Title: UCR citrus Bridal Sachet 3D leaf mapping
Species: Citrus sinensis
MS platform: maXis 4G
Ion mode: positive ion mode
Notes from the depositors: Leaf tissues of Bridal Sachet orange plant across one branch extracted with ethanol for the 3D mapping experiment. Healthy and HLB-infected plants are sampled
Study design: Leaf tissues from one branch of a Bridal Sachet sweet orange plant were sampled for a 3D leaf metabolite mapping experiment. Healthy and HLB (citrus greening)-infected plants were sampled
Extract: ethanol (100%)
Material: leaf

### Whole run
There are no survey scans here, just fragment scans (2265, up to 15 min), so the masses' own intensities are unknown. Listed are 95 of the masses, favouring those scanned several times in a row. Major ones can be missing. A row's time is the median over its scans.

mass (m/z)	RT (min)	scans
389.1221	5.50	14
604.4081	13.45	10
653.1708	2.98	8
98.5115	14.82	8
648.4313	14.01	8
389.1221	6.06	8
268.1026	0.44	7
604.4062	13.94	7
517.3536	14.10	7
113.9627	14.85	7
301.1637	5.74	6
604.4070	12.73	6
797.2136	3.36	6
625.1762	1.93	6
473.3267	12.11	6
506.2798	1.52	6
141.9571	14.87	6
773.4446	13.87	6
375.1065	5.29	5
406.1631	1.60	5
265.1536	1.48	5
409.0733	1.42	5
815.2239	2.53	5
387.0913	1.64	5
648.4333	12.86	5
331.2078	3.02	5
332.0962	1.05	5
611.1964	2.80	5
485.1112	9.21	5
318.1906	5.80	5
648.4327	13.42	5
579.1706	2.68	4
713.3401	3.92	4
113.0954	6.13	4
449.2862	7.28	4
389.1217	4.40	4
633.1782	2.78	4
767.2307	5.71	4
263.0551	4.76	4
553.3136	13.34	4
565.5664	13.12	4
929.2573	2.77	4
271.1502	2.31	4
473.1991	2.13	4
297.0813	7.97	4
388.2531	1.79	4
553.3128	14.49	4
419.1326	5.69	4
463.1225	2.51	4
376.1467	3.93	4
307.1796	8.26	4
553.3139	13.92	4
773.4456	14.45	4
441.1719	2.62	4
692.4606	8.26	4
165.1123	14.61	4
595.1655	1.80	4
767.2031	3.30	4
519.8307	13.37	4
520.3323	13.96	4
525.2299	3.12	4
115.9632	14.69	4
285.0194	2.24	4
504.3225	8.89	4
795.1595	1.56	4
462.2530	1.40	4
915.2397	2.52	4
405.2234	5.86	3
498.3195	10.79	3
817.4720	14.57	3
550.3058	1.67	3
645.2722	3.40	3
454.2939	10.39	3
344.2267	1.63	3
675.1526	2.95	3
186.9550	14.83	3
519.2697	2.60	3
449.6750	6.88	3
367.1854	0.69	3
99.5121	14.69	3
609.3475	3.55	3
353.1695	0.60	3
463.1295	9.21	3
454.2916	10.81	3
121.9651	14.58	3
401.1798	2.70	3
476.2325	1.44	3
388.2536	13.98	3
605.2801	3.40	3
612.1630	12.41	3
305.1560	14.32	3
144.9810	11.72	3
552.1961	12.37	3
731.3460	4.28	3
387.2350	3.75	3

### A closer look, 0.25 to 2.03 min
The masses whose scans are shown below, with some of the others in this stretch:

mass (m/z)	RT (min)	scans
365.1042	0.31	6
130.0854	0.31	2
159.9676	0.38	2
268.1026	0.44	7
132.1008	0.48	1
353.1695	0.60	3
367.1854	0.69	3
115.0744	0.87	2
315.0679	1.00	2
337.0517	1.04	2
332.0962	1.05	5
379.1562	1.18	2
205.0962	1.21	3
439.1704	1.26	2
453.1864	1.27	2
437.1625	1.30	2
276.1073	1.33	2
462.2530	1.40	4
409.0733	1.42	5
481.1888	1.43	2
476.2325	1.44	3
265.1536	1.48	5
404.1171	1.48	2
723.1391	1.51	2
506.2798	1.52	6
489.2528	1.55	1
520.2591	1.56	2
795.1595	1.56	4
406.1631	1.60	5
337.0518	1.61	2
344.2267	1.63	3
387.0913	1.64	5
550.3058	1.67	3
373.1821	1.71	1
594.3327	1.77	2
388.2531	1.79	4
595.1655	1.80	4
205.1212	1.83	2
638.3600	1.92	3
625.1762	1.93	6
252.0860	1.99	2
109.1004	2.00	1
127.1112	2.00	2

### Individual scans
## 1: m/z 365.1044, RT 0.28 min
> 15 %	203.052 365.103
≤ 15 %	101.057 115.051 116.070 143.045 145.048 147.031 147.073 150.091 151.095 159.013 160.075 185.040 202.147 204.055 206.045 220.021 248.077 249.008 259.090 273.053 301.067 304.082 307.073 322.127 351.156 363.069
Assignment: The ion is C12H22NaO11+.
Peak assignments: 145.048 C6H9O4+; 185.040 C6H10NaO5+; 203.052 C6H12NaO6+; 365.103 C12H22NaO11+ precursor

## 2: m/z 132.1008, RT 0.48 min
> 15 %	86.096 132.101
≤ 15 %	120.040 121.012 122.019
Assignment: C6H14NO2+; most likely C6H13NO2 as [M+H]+. No structure assigned. Likely class: Carboxylic acids and derivatives.
Ranked candidates for C6H13NO2 [M+H]+: Isoleucine, CCC(C)C(N)C(=O)O (0.11); none of these (0.89)
Peak assignments: 86.096 C5H12N+ (CH2O2 lost); 132.101 C6H14NO2+ precursor

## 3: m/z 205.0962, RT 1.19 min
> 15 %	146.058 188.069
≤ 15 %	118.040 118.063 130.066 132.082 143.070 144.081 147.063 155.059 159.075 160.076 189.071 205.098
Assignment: Tryptophan, C11H12N2O2, [M+H]+, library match (level 2). SMILES NC(Cc1c[nH]c2ccccc12)C(=O)O The spectrum does not separate it from O=C(O)CNCc1c[nH]c2ccccc12. Compound class: Indoles and derivatives.
Peak assignments: 188.069 C11H10NO2+ (NH3 lost); 205.098 C11H13N2O2+ precursor

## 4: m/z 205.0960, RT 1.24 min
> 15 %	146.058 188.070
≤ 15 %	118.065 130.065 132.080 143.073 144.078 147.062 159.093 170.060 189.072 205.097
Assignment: C11H12N2O2, seen as [M+H]+. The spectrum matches Tryptophan, NC(Cc1c[nH]c2ccccc12)C(=O)O (MSI level 2). Alternative with the same formula: O=C(O)CNCc1c[nH]c2ccccc12. (Indoles and derivatives).
Peak assignments: 118.065 C8H8N+ (C3H5NO2 lost); 132.080 C9H10N+ (C2H3NO2 lost); 170.060 C11H8NO+ (H2O + NH3 lost); 188.070 C11H10NO2+ (NH3 lost); 205.097 C11H13N2O2+ precursor

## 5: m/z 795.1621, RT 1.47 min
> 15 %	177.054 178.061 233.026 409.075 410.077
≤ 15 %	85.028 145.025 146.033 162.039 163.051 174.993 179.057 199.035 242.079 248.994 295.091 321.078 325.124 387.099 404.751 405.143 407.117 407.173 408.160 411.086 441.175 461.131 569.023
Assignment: The ion is C32H36NaO22+. Likely class: Organooxygen compounds.
Peak assignments: 85.028 C4H5O2+; 145.025 C7H6NaO2+; 146.033 C7H7NaO2+•; 177.054 C10H9O3+; 178.061 C10H10O3+•; 199.035 C10H8NaO3+; 233.026 C6H10NaO8+; 321.078 C10H18NaO10+; 325.124 C14H22NaO7+; 405.143 C26H22NaO3+; 407.117 C16H23O12+; 409.075 C18H17O11+; 441.175 C21H29O10+

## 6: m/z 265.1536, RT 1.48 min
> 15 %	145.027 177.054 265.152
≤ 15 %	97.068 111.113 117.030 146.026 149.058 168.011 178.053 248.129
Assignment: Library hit: Feruloylputrescine; C14H20N2O3; [M+H]+; COc1cc(C=CC(=O)NCCCCN)ccc1O. A positional isomer or stereoisomer could give the same spectrum. Compound class: Phenylpropanoids and polyketides > Cinnamic acids and derivatives.
Peak assignments: 145.027 C9H5O2+; 149.058 C9H9O2+; 177.054 C10H9O3+ feruloyl acylium; 265.152 C14H21N2O3+ precursor

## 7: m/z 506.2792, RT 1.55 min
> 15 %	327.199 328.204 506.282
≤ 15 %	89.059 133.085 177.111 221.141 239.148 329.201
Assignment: C20H44NO13+; most likely C20H40O13 as [M+NH4]+. No structure assigned. Likely class: Organooxygen compounds.
Ranked candidates for C20H40O13 [M+NH4]+: OCCOCCOCCOCCOCCOCCOCCOC1OC(CO)C(O)C(O)C1O (in silico) (0.20); none of these (0.80)
Peak assignments: 89.059 C4H9O2+; 133.085 C6H13O3+; 177.111 C8H17O4+; 327.199 C14H31O8+; 506.282 C20H44NO13+ precursor

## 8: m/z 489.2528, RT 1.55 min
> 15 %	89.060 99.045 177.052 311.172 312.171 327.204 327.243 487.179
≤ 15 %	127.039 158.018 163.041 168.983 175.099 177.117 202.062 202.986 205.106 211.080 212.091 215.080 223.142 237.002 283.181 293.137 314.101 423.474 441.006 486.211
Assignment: Best ion formula, uncertain: C20H41O13+. Another ion of the same compound would help confirm this.

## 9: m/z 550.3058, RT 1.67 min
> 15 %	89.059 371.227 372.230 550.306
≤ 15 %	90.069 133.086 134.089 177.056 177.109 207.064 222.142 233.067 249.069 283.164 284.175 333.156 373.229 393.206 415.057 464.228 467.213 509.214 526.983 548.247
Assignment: C22H48NO14+; most likely C22H44O14 as [M+NH4]+. No structure assigned. Likely class: Organooxygen compounds.
Ranked candidates for C22H44O14 [M+NH4]+: OCCOCCOCCOCCOCCOCCOCCOCCOC1OC(CO)C(O)C(O)C1O (in silico) (0.20); none of these (0.80)
Peak assignments: 89.059 C4H9O2+; 133.086 C6H13O3+; 371.227 C16H35O9+; 550.306 C22H48NO14+ precursor

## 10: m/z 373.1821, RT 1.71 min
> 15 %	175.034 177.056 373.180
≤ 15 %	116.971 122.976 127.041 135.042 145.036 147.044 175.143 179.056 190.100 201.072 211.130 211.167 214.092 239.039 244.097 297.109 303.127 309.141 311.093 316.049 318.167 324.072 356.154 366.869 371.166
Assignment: Precursor loses NH3 to 356.154, C6H10O5 to 211.130.

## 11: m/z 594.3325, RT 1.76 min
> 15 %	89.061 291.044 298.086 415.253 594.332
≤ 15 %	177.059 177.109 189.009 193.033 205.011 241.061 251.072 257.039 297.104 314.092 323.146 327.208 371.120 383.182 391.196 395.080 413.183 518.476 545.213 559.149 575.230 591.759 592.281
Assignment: No annotation.

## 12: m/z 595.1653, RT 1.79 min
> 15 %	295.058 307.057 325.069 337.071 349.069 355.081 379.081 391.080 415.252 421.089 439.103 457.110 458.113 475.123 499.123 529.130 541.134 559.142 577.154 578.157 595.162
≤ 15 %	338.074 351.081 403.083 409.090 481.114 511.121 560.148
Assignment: Neutral formula C27H30O15 ([M+H]+); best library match Vicenin 2, SMILES O=c1cc(-c2ccc(O)cc2)oc2c(C3OC(CO)C(O)C(O)C3O)c(O)c(C3OC(CO)C(O)C(O)C3O)c(O)c12. A positional isomer or stereoisomer could give the same spectrum. (Phenylpropanoids and polyketides > Flavonoids).
Peak assignments: 295.058 C17H11O5+; 307.057 C18H11O5+; 325.069 C18H13O6+; 337.071 C19H13O6+; 355.081 C19H15O7+; 457.110 C23H21O10+; 475.123 C23H23O11+; 481.114 C25H21O10+; 499.123 C25H23O11+; 511.121 C26H23O11+; 529.130 C26H25O12+; 541.134 C27H25O12+ (3 H2O lost); 559.142 C27H27O13+ (2 H2O lost); 577.154 C27H29O14+ (H2O lost); 595.162 C27H31O15+ precursor

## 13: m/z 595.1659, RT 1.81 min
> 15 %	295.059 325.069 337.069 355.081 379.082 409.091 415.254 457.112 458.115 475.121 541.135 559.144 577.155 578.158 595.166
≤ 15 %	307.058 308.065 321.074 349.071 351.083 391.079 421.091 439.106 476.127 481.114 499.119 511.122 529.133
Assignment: C27H30O15, seen as [M+H]+. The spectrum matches Vicenin 2, O=c1cc(-c2ccc(O)cc2)oc2c(C3OC(CO)C(O)C(O)C3O)c(O)c(C3OC(CO)C(O)C(O)C3O)c(O)c12 (MSI level 2). (Flavonoids).
Peak assignments: 295.059 C17H11O5+; 307.058 C18H11O5+; 321.074 C19H13O5+; 325.069 C18H13O6+; 337.069 C19H13O6+; 351.083 C20H15O6+; 355.081 C19H15O7+; 439.106 C16H23O14+; 457.112 C23H21O10+; 475.121 C23H23O11+; 481.114 C25H21O10+; 499.119 C25H23O11+; 511.122 C26H23O11+; 529.133 C26H25O12+; 541.135 C27H25O12+ (3 H2O lost); 559.144 C27H27O13+ (2 H2O lost); 577.155 C27H29O14+ (H2O lost); 595.166 C27H31O15+ precursor

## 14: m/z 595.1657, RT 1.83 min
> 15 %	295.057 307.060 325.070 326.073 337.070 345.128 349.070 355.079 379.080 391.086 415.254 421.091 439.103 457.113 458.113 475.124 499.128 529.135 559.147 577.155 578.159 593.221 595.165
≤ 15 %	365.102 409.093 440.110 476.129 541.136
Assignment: Level 3: C27H30O15 | [M+H]+ | Vicenin 2 or isomer | OC1C(O)C(CO)OC(c2c(O)c(C3OC(CO)C(O)C(O)C3O)c(O)c3c(=O)cc(-c4ccc(O)cc4)oc23)C1O. Class: Flavonoids.
Peak assignments: 307.060 C18H11O5+; 325.070 C18H13O6+; 337.070 C19H13O6+; 355.079 C19H15O7+; 365.102 C21H17O6+; 391.086 C15H19O12+; 440.110 C23H20O9+•; 457.113 C23H21O10+; 475.124 C23H23O11+; 529.135 C26H25O12+; 577.155 C27H29O14+ (H2O lost); 595.165 C27H31O15+ precursor

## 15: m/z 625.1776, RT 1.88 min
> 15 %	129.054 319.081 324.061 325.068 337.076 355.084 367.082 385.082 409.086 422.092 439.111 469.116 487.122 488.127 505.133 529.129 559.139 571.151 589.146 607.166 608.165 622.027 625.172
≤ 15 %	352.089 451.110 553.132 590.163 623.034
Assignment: The ion is C28H33O16+.
Peak assignments: 129.054 C6H9O3+; 319.081 C16H15O7+; 324.061 C18H12O6+•; 325.068 C18H13O6+; 337.076 C12H17O11+; 355.084 C12H19O12+; 469.116 C17H25O15+; 487.122 C24H23O11+; 505.133 C24H25O12+; 553.132 C28H25O12+; 590.163 C28H30O14+•; 607.166 C28H31O15+ (H2O lost); 625.172 C28H33O16+ precursor

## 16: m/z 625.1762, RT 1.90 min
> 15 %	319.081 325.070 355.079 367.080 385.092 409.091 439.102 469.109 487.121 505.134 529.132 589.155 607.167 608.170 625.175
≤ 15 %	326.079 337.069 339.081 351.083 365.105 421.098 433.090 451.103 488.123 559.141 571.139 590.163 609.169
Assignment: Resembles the [M+H]+ spectrum of Vicenin 2 (O=c1cc(-c2ccc(O)cc2)oc2c(C3OC(CO)C(O)C(O)C3O)c(O)c(C3OC(CO)C(O)C(O)C3O)c(O)c12, m/z 595.1657); the precursor differs by +CH2O. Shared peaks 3, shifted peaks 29. So [M+H]+ of C28H32O16. The link is tentative.
Peak assignments: 325.070 C18H13O6+; 337.069 C19H13O6+; 351.083 C20H15O6+; 355.079 C19H15O7+; 365.105 C14H21O11+; 367.080 C20H15O7+; 385.092 C20H17O8+; 421.098 C16H21O13+; 487.121 C24H23O11+; 505.134 C24H25O12+; 529.132 C26H25O12+; 559.141 C27H27O13+; 589.155 C28H29O14+ (2 H2O lost); 607.167 C28H31O15+ (H2O lost); 625.175 C28H33O16+ precursor

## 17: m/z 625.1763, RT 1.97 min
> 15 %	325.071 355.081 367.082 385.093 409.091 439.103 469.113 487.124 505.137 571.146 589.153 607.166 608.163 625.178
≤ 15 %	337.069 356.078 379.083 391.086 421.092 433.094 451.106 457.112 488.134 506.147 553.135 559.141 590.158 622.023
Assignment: The ion is C28H33O16+.
Peak assignments: 325.071 C18H13O6+; 337.069 C19H13O6+; 355.081 C19H15O7+; 391.086 C15H19O12+; 433.094 C17H21O13+; 451.106 C17H23O14+; 457.112 C23H21O10+; 487.124 C24H23O11+; 559.141 C27H27O13+; 589.153 C28H29O14+ (2 H2O lost); 607.166 C28H31O15+ (H2O lost); 625.178 C28H33O16+ precursor

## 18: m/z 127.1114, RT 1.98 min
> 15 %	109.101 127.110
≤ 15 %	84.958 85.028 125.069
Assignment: The ion is C8H15O+.
Peak assignments: 109.101 C8H13+ (H2O lost); 127.110 C8H15O+ precursor

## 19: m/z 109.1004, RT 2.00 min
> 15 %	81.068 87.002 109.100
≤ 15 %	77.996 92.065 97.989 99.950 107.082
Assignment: The ion is C8H13+. This scan alone may not settle the call.

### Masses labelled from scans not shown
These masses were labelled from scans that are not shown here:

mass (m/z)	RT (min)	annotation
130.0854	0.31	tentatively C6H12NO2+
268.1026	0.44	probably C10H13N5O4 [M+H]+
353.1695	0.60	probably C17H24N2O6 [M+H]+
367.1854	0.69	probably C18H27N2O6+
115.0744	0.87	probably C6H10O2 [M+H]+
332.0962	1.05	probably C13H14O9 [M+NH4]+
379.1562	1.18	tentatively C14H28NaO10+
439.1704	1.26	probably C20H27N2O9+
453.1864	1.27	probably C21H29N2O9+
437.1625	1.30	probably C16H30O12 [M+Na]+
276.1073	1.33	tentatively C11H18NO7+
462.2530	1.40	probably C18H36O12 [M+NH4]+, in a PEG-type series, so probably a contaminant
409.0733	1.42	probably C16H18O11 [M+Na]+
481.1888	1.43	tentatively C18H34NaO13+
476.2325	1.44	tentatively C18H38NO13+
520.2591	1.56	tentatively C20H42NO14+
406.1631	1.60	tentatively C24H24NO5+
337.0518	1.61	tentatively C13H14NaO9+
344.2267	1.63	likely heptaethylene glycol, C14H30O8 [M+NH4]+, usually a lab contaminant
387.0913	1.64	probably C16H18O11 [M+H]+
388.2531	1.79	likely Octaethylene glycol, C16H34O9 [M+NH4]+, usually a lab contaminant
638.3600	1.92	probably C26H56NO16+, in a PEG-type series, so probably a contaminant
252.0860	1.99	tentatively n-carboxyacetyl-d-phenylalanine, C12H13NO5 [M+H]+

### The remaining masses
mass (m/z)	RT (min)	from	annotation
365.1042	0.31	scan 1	C12H22NaO11+
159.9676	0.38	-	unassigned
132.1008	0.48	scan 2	probably C6H13NO2 [M+H]+
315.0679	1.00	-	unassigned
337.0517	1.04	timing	probably [M+Na]+ of the molecule that gives 332.0962 (C13H14O9)
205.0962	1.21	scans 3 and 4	putatively Tryptophan or an isomer, C11H12N2O2 [M+H]+
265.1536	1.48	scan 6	putatively Feruloylputrescine, C14H20N2O3 [M+H]+
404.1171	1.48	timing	probably [M+NH4]+ of the molecule that gives 409.0733 (C16H18O11)
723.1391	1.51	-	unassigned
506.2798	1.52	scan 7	probably C20H40O13 [M+NH4]+, in a PEG-type series, so probably a contaminant
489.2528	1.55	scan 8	tentatively C20H41O13+
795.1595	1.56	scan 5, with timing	probably [2M+Na]+ of the molecule that gives 387.0913 (C16H18O11)
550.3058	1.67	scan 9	probably C22H44O14 [M+NH4]+, in a PEG-type series, so probably a contaminant
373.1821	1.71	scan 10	unassigned
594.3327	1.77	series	probably a PEG-type polymer or detergent, in a series 44.026 Da apart in neutral mass
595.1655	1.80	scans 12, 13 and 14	putatively Vicenin 2, C27H30O15 [M+H]+
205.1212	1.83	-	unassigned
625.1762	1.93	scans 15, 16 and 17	probably C28H32O16 [M+H]+
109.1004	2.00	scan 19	probably C8H13+
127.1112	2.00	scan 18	C8H15O+

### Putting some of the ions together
- At 1.05 min, 2 masses probably come from one molecule, C13H14O9: 332.0962 [M+NH4]+ and 337.0517 [M+Na]+.
- At 1.42 min, 2 masses probably come from one molecule, C16H18O11: 409.0733 [M+Na]+ and 404.1171 [M+NH4]+.
- At 1.64 min, 2 masses probably come from one molecule, C16H18O11: 387.0913 [M+H]+ and 795.1595 [2M+Na]+.